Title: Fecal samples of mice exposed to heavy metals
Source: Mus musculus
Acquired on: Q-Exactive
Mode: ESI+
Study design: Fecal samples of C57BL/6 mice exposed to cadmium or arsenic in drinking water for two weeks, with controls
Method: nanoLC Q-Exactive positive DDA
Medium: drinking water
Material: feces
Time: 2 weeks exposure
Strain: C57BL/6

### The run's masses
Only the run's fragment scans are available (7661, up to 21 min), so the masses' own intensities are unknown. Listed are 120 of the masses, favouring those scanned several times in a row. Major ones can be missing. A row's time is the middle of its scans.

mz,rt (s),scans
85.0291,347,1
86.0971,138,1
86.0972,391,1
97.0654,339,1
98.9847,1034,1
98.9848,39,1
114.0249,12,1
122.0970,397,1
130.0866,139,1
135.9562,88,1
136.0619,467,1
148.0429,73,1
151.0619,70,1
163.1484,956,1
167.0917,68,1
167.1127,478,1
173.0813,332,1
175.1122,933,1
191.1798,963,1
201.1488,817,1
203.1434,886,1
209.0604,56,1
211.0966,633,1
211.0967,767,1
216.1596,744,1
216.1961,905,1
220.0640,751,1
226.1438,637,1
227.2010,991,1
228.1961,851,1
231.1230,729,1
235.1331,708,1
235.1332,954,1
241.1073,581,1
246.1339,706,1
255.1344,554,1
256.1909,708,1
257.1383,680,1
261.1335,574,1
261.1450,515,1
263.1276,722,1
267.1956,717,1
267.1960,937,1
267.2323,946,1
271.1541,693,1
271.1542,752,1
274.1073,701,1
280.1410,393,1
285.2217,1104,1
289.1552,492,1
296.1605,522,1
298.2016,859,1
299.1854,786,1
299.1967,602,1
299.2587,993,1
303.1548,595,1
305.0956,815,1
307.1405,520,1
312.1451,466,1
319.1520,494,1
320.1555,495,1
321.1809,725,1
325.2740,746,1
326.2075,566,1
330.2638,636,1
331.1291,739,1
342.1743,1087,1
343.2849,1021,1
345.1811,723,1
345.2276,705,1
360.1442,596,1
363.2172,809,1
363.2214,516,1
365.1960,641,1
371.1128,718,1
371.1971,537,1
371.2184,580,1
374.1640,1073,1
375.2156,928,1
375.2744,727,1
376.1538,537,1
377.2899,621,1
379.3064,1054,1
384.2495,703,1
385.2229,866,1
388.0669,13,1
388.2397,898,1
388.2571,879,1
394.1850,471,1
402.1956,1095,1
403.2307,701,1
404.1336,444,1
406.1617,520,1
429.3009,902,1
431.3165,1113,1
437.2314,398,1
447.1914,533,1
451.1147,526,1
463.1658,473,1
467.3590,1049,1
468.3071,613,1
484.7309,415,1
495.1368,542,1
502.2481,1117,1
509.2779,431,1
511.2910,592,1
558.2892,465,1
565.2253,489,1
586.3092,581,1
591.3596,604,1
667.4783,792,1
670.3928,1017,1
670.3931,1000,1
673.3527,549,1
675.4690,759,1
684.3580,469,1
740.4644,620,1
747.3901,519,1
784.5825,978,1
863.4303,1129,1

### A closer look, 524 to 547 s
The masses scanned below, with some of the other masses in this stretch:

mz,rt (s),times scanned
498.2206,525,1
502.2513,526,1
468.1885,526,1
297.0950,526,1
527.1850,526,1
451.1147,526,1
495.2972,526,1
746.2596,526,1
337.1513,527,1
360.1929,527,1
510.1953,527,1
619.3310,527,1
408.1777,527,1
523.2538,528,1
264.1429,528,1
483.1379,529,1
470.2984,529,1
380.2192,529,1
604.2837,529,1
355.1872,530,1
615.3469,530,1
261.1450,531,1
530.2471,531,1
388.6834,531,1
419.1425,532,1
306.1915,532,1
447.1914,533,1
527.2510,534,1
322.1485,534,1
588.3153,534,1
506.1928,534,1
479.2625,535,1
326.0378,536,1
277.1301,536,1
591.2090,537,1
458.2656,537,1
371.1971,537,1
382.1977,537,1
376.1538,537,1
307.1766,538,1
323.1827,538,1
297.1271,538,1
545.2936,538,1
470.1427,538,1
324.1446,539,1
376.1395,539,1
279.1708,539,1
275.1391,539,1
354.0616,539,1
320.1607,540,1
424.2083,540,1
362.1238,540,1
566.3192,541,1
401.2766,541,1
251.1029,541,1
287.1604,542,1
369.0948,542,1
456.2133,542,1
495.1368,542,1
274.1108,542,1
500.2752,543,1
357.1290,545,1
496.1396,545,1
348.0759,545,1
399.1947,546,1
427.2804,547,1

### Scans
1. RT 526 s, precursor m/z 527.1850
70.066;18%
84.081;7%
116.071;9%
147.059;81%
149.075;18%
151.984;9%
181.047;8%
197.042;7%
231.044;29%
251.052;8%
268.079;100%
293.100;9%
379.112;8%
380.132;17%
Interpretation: C19H35N4O9S2+; most likely C19H34N4O9S2 as [M+H]+. No structure assigned. Confidence 0.78.
Peak formulas, by exact mass:
- 70.066 C4H8N+
- 84.081 C5H10N+
- 116.071 C5H10NO2+
- 147.059 C5H11N2OS+
- 149.075 C5H13N2OS+
- 380.132 C14H26N3O5S2+
Structure candidates for C19H34N4O9S2 [M+H]+, most likely first:
- CC(C)(CO)C(O)C(=O)NCCC(=O)NCCSSCC(NC(=O)CCC(N)C(=O)O)C(=O)O (in silico) 0.13
- none of these 0.87

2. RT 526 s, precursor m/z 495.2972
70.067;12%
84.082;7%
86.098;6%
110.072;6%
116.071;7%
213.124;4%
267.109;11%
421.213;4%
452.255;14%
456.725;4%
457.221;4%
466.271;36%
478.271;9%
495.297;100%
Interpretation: C28H39N4O4+; most likely C28H38N4O4 as [M+H]+. No structure assigned. Confidence 0.90.
Peak formulas, by exact mass:
- 110.072 C5H8N3+
- 116.071 C5H10NO2+
- 213.124 C10H17N2O3+
- 267.109 C11H15N4O4+
- 421.213 C25H29N2O4+
- 452.255 C26H34N3O4+
- 466.271 C27H36N3O4+
- 478.271 C28H36N3O4+
- 495.297 C28H39N4O4+ precursor
Structure candidates for C28H38N4O4 [M+H]+, most likely first:
- O=C1CC2NCCCNCCCCN(CCCN1)C(=O)CCc1ccc(O)c(c1)Oc1ccc2cc1 (in silico) 0.11
- O=C1CC(c2ccc(O)cc2)NCCCNCCCCN(C(=O)C=Cc2ccc(O)cc2)CCCN1 0.04
- O=C1CC2NCCCNCCCCN(CCCN1)C(=O)C(Cc1ccc(O)cc1)c1cc2ccc1O (in silico) 0.03
- none of these 0.82

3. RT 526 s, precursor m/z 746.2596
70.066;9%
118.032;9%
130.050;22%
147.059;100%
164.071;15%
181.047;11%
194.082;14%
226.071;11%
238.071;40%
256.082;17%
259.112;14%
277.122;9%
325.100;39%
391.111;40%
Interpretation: Fragments with one fitting formula: 130.050 C5H8NO3+, 70.066 C4H8N+. No confident formula. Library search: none.

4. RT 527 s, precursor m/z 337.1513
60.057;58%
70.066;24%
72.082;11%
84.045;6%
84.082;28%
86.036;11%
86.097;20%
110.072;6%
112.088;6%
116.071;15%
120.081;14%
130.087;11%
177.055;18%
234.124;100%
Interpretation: Fragments with one fitting formula: 120.081 C8H10N+, 116.071 C5H10NO2+, 86.097 C5H12N+, 84.082 C5H10N+, 84.045 C4H6NO+, 72.082 C4H10N+, 70.066 C4H8N+. Commonly read as 86.097 (leucine or isoleucine immonium), 84.082 (lysine or pipecolate immonium), 70.066 (proline immonium), though other structures fit. Ranked ion formulas (unconfirmed): C15H21N4O5+, score 0.27. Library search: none.

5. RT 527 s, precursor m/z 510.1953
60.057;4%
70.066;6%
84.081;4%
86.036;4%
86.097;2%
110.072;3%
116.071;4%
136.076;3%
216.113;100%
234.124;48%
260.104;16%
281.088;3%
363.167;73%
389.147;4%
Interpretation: Fragments with one fitting formula: 70.066 C4H8N+. Ranked ion formulas (unconfirmed): C19H32N3O13+, score 0.09. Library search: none.

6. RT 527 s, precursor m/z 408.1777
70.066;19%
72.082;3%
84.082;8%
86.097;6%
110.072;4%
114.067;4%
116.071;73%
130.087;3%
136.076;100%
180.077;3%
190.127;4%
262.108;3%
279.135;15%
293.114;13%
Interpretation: C19H26N3O7+; most likely C19H25N3O7 as [M+H]+. No structure assigned. Confidence 0.98.
Peak formulas, by exact mass:
- 70.066 C4H8N+
- 84.082 C5H10N+
- 86.097 C5H12N+
- 114.067 C4H8N3O+
- 116.071 C5H10NO2+
- 136.076 C8H10NO+
- 279.135 C14H19N2O4+
- 293.114 C14H17N2O5+
Structure candidates for C19H25N3O7 [M+H]+, most likely first:
- NC(CCC(=O)NC(Cc1ccc(O)cc1)C(=O)N1CCCC1C(=O)O)C(=O)O (in silico) 0.13
- Tyr-Glu-Pro, NC(Cc1ccc(O)cc1)C(=O)NC(CCC(=O)O)C(=O)N1CCCC1C(=O)O 0.04
- none of these 0.83

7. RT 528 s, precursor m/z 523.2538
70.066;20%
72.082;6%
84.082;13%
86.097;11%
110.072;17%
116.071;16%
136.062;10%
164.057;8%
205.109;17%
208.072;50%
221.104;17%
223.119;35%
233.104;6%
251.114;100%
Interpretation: Fragments with one fitting formula: 116.071 C5H10NO2+, 110.072 C5H8N3+, 86.097 C5H12N+, 84.082 C5H10N+, 72.082 C4H10N+, 70.066 C4H8N+. Commonly read as 110.072 (histidine immonium), 70.066 (proline immonium), though other structures fit. No confident formula. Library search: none.

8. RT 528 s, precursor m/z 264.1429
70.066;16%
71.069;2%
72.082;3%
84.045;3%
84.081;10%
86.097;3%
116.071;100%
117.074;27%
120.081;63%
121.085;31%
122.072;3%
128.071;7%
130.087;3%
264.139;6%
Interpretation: Fragments with one fitting formula: 120.081 C8H10N+, 116.071 C5H10NO2+, 84.081 C5H10N+, 70.066 C4H8N+. Commonly read as 120.081 (phenylalanine immonium), 70.066 (proline immonium), though other structures fit. No confident formula. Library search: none.

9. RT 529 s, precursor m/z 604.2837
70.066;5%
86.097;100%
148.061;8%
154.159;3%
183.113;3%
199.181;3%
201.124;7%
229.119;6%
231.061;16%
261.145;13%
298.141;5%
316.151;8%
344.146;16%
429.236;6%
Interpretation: Fragments with one fitting formula: 86.097 C5H12N+, 70.066 C4H8N+. Commonly read as 86.097 (leucine or isoleucine immonium), though other structures fit. No confident formula. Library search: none.

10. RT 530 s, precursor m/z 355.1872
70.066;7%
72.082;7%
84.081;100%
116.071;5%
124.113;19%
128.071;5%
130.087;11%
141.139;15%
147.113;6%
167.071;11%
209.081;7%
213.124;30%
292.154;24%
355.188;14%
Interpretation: Tentative composition C17H27N2O6+. Confidence 0.67.
Peak formulas, by exact mass:
- 70.066 C4H8N+
- 72.082 C4H10N+
- 84.081 C5H10N+
- 116.071 C5H10NO2+
- 124.113 C8H14N+
- 128.071 C6H10NO2+
- 130.087 C6H12NO2+
- 141.139 C8H17N2+
- 147.113 C6H15N2O2+
- 167.071 C9H11O3+
- 209.081 C11H13O4+
- 213.124 C10H17N2O3+
- 292.154 C16H22NO4+
- 355.188 C17H27N2O6+ precursor

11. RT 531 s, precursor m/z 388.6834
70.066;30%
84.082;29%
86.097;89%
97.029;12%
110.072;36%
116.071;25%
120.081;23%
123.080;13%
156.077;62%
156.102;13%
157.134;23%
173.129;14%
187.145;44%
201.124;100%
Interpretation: Fragments with one fitting formula: 156.077 C6H10N3O2+, 120.081 C8H10N+, 116.071 C5H10NO2+, 97.029 C5H5O2+, 86.097 C5H12N+, 84.082 C5H10N+, 70.066 C4H8N+. Commonly read as 120.081 (phenylalanine immonium), 86.097 (leucine or isoleucine immonium), 84.082 (lysine or pipecolate immonium), though other structures fit. No confident formula. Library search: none.

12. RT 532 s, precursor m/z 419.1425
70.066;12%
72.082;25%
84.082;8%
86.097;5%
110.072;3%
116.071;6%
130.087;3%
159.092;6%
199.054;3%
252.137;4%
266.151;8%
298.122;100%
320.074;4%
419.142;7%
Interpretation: Fragments with one fitting formula: 159.092 C10H11N2+, 116.071 C5H10NO2+, 84.082 C5H10N+, 72.082 C4H10N+, 70.066 C4H8N+. Ranked ion formulas (unconfirmed): C16H27N4O5S2+, score 0.10. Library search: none.

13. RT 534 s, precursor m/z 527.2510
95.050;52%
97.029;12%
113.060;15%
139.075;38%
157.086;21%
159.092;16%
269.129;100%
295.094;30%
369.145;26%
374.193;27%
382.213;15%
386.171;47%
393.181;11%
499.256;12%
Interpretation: C27H35N4O7+; most likely C27H34N4O7 as [M+H]+. No structure assigned. A better scan would help confirm this. Confidence 0.90.
Peak formulas, by exact mass:
- 95.050 C6H7O+
- 97.029 C5H5O2+
- 113.060 C6H9O2+
- 139.075 C8H11O2+
- 157.086 C8H13O3+
- 159.092 C10H11N2+
- 269.129 C16H17N2O2+
- 295.094 C13H15N2O6+
- 369.145 C20H21N2O5+
- 374.193 C16H28N3O7+
- 382.213 C22H28N3O3+
- 386.171 C20H24N3O5+
- 499.256 C26H35N4O6+

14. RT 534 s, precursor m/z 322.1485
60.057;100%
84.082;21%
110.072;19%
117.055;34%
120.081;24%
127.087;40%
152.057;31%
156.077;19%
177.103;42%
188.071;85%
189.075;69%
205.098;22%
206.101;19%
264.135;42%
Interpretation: C16H21N2O5+; most likely C16H20N2O5 as [M+H]+. No structure assigned. The selected precursor is its M+1 isotope peak. Confidence 0.78.

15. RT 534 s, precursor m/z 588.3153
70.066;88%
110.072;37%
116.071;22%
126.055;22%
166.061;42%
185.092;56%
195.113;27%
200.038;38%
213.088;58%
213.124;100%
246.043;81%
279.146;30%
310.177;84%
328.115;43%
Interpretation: Fragments with one fitting formula: 116.071 C5H10NO2+, 110.072 C5H8N3+, 70.066 C4H8N+. Commonly read as 110.072 (histidine immonium), 70.066 (proline immonium), though other structures fit. No confident formula. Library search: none.

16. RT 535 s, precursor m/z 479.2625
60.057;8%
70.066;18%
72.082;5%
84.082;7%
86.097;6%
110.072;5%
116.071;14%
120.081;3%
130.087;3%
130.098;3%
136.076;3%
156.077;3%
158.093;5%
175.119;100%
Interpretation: Tentative composition C22H35N6O6+. This ion alone may not settle the call. Confidence 0.72.
Peak formulas, by exact mass:
- 70.066 C4H8N+
- 72.082 C4H10N+
- 84.082 C5H10N+
- 86.097 C5H12N+
- 110.072 C5H8N3+
- 116.071 C5H10NO2+
- 158.093 C6H12N3O2+
- 175.119 C6H15N4O2+

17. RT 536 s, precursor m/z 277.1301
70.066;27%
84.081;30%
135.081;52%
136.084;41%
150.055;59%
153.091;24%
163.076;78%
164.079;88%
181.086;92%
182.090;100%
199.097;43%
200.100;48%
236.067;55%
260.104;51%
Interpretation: Tentative composition C12H22NO4S+. The selected precursor is its M+1 isotope peak. Confidence 0.83.

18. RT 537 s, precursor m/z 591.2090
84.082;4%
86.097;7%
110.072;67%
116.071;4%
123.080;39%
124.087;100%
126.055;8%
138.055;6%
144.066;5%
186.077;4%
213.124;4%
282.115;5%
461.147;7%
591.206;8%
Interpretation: Fragments with one fitting formula: 124.087 C6H10N3+, 110.072 C5H8N3+, 86.097 C5H12N+. Commonly read as 110.072 (histidine immonium), though other structures fit. No confident formula. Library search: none.

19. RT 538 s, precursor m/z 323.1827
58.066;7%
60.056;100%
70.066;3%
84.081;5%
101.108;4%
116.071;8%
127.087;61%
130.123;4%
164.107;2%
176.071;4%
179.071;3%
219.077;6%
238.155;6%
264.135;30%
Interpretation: Tentative composition C14H23N6O3+. Confidence 0.58.
Peak formulas, by exact mass:
- 58.066 C3H8N+
- 84.081 C5H10N+
- 101.108 C5H13N2+
- 116.071 C5H10NO2+
- 127.087 C6H11N2O+
- 219.077 C11H11N2O3+
- 238.155 C12H20N3O2+
- 264.135 C13H18N3O3+

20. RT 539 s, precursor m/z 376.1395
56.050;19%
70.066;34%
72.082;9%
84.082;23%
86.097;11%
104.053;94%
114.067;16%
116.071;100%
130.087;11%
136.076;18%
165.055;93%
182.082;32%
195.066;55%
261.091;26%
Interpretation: C19H22NO7+; most likely C19H21NO7 as [M+H]+. No structure assigned. Confidence 0.83.
Peak formulas, by exact mass:
- 56.050 C3H6N+
- 70.066 C4H8N+
- 72.082 C4H10N+
- 84.082 C5H10N+
- 86.097 C5H12N+
- 116.071 C5H10NO2+
- 130.087 C6H12NO2+
- 136.076 C8H10NO+
- 165.055 C9H9O3+
- 182.082 C9H12NO3+
- 195.066 C10H11O4+
- 261.091 C18H13O2+

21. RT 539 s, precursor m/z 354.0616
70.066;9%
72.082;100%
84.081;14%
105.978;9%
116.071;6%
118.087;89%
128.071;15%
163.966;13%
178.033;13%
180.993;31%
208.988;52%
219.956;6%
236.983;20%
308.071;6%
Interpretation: Tentative composition C11H20N3O4S3+. Confidence 0.54.
Peak formulas, by exact mass:
- 70.066 C4H8N+
- 72.082 C4H10N+
- 84.081 C5H10N+
- 105.978 C2H4NS2+
- 116.071 C5H10NO2+
- 118.087 C5H12NO2+
- 128.071 C6H10NO2+
- 178.033 C9H8NOS+
- 208.988 C5H9N2OS3+
- 219.956 C6H6NO2S3+
- 236.983 C6H9N2O2S3+
Structure candidates for C11H19N3O4S3 [M+H]+, most likely first:
- CC(C)C(NC(=O)C1CSSSCC(N)C(=O)N1)C(=O)O (in silico) 0.13
- none of these 0.87

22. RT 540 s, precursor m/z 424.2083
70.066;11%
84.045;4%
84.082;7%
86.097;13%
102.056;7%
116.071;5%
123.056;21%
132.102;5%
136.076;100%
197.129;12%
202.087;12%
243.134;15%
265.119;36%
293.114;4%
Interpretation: [M+H]+ of C20H29N3O7; a weak lead is Tyr-Ile-Glu, CCC(C)C(NC(=O)C(N)Cc1ccc(O)cc1)C(=O)NC(CCC(=O)O)C(=O)O or something close to it. Confidence 0.51.
Peak formulas, by exact mass:
- 70.066 C4H8N+
- 84.045 C4H6NO+
- 84.082 C5H10N+
- 86.097 C5H12N+
- 102.056 C4H8NO2+
- 116.071 C5H10NO2+
- 123.056 C6H7N2O+
- 132.102 C6H14NO2+
- 136.076 C8H10NO+
- 197.129 C10H17N2O2+
- 202.087 C12H12NO2+
- 243.134 C11H19N2O4+
- 265.119 C13H17N2O4+
- 293.114 C14H17N2O5+

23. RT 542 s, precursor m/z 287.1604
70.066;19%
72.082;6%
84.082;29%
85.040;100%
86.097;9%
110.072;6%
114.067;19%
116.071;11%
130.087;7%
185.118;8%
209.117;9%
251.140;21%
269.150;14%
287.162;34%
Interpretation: Tentative composition C13H23N2O5+. A better scan would help confirm this. Confidence 0.70.
Peak formulas, by exact mass:
- 70.066 C4H8N+
- 72.082 C4H10N+
- 84.082 C5H10N+
- 85.040 C3H5N2O+
- 86.097 C5H12N+
- 116.071 C5H10NO2+
- 130.087 C6H12NO2+
- 185.118 C10H17O3+
- 251.140 C13H19N2O3+
- 269.150 C13H21N2O4+
- 287.162 C13H23N2O5+ precursor

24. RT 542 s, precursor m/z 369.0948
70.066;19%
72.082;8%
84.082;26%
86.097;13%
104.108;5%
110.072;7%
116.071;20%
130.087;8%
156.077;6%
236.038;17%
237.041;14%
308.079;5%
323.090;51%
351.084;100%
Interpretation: Mass differences fit H2O to 351.084, CH2O2 to 323.090. Fragments with one fitting formula: 156.077 C6H10N3O2+, 116.071 C5H10NO2+, 110.072 C5H8N3+, 104.108 C5H14NO+, 86.097 C5H12N+, 84.082 C5H10N+, 72.082 C4H10N+, 70.066 C4H8N+. Commonly read as 84.082 (lysine or pipecolate immonium), 70.066 (proline immonium), though other structures fit. No confident formula. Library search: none.

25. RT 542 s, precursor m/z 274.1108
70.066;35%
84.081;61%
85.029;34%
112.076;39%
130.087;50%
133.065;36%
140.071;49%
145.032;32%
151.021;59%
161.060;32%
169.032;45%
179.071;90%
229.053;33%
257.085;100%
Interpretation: Tentative composition C12H20NO4S+. A better scan would help confirm this. Confidence 0.79.
Peak formulas, by exact mass:
- 70.066 C4H8N+
- 84.081 C5H10N+
- 85.029 C4H5O2+
- 112.076 C6H10NO+
- 130.087 C6H12NO2+
- 133.065 C9H9O+
- 140.071 C7H10NO2+
- 145.032 C6H9O2S+
- 161.060 C10H9O2+
- 169.032 C8H9O2S+
- 179.071 C10H11O3+
- 229.053 C10H13O4S+
- 257.085 C12H17O4S+

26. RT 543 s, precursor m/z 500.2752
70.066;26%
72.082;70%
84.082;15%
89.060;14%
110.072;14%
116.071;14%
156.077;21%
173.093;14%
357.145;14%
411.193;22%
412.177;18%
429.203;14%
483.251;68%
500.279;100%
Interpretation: Tentative composition C27H38N3O6+. Confidence 0.86.
Peak formulas, by exact mass:
- 70.066 C4H8N+
- 72.082 C4H10N+
- 84.082 C5H10N+
- 110.072 C5H8N3+
- 116.071 C5H10NO2+
- 156.077 C6H10N3O2+
- 173.093 C7H13N2O3+
- 357.145 C19H21N2O5+
- 411.193 C23H27N2O5+
- 412.177 C23H26NO6+
- 429.203 C23H29N2O6+
- 483.251 C27H35N2O6+
- 500.279 C27H38N3O6+ precursor

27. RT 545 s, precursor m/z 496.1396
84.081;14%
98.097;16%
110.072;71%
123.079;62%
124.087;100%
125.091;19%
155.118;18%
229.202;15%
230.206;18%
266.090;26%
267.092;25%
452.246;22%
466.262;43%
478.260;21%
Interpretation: Fragments with one fitting formula: 124.087 C6H10N3+, 110.072 C5H8N3+, 98.097 C6H12N+, 84.081 C5H10N+. Commonly read as 110.072 (histidine immonium), though other structures fit. No confident formula. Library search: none.

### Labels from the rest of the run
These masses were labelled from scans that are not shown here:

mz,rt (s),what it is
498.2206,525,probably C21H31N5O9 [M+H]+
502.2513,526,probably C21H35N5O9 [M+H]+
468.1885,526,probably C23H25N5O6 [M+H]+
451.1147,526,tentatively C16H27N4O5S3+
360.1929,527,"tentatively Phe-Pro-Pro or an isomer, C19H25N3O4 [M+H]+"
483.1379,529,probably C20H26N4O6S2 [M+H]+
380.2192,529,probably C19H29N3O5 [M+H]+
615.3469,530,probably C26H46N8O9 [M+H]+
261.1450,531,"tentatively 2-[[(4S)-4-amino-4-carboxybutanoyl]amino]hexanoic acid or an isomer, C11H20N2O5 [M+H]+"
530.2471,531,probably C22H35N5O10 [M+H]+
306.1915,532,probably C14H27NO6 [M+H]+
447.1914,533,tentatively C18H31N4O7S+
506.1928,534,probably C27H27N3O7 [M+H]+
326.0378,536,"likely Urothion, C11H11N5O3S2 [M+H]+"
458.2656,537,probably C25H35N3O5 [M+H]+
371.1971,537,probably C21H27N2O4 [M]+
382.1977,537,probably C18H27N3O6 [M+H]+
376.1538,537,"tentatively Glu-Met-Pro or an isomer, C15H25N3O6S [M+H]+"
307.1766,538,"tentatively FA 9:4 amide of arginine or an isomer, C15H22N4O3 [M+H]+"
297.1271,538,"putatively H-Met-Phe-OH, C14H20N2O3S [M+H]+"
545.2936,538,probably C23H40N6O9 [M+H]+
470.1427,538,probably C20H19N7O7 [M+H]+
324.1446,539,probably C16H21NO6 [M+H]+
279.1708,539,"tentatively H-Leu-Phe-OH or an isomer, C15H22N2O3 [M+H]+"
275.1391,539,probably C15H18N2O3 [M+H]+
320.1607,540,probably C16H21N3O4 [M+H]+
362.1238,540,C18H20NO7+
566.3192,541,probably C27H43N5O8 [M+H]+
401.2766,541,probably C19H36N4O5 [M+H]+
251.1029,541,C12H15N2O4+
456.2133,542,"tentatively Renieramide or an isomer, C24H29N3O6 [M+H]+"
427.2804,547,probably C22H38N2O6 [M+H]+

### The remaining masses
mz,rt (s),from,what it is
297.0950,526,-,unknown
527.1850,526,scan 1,probably C19H34N4O9S2 [M+H]+
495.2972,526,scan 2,probably C28H38N4O4 [M+H]+
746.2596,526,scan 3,unknown
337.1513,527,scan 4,unknown
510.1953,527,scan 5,unknown
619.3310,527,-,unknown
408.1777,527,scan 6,probably C19H25N3O7 [M+H]+
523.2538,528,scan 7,unknown
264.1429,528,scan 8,unknown
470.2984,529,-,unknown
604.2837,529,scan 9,unknown
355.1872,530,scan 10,tentatively C17H27N2O6+
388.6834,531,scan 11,unknown
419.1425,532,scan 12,unknown
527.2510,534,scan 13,probably C27H34N4O7 [M+H]+
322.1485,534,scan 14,perhaps an isotope peak of C16H21N2O5+
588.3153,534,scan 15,unknown
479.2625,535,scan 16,tentatively C22H35N6O6+
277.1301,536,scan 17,perhaps an isotope peak of C12H22NO4S+
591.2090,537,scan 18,unknown
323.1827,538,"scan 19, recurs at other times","tentatively C14H23N6O3+ (perhaps background, or a peak's tail)"
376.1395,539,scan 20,probably C19H21NO7 [M+H]+
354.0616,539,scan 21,tentatively C11H20N3O4S3+
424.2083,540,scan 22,"tentatively Tyr-Ile-Glu or an isomer, C20H29N3O7 [M+H]+"
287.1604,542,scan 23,tentatively C13H23N2O5+
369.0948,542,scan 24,unknown
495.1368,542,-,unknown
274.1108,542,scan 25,tentatively C12H20NO4S+
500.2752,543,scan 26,tentatively C27H38N3O6+
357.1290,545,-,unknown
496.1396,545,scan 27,unknown
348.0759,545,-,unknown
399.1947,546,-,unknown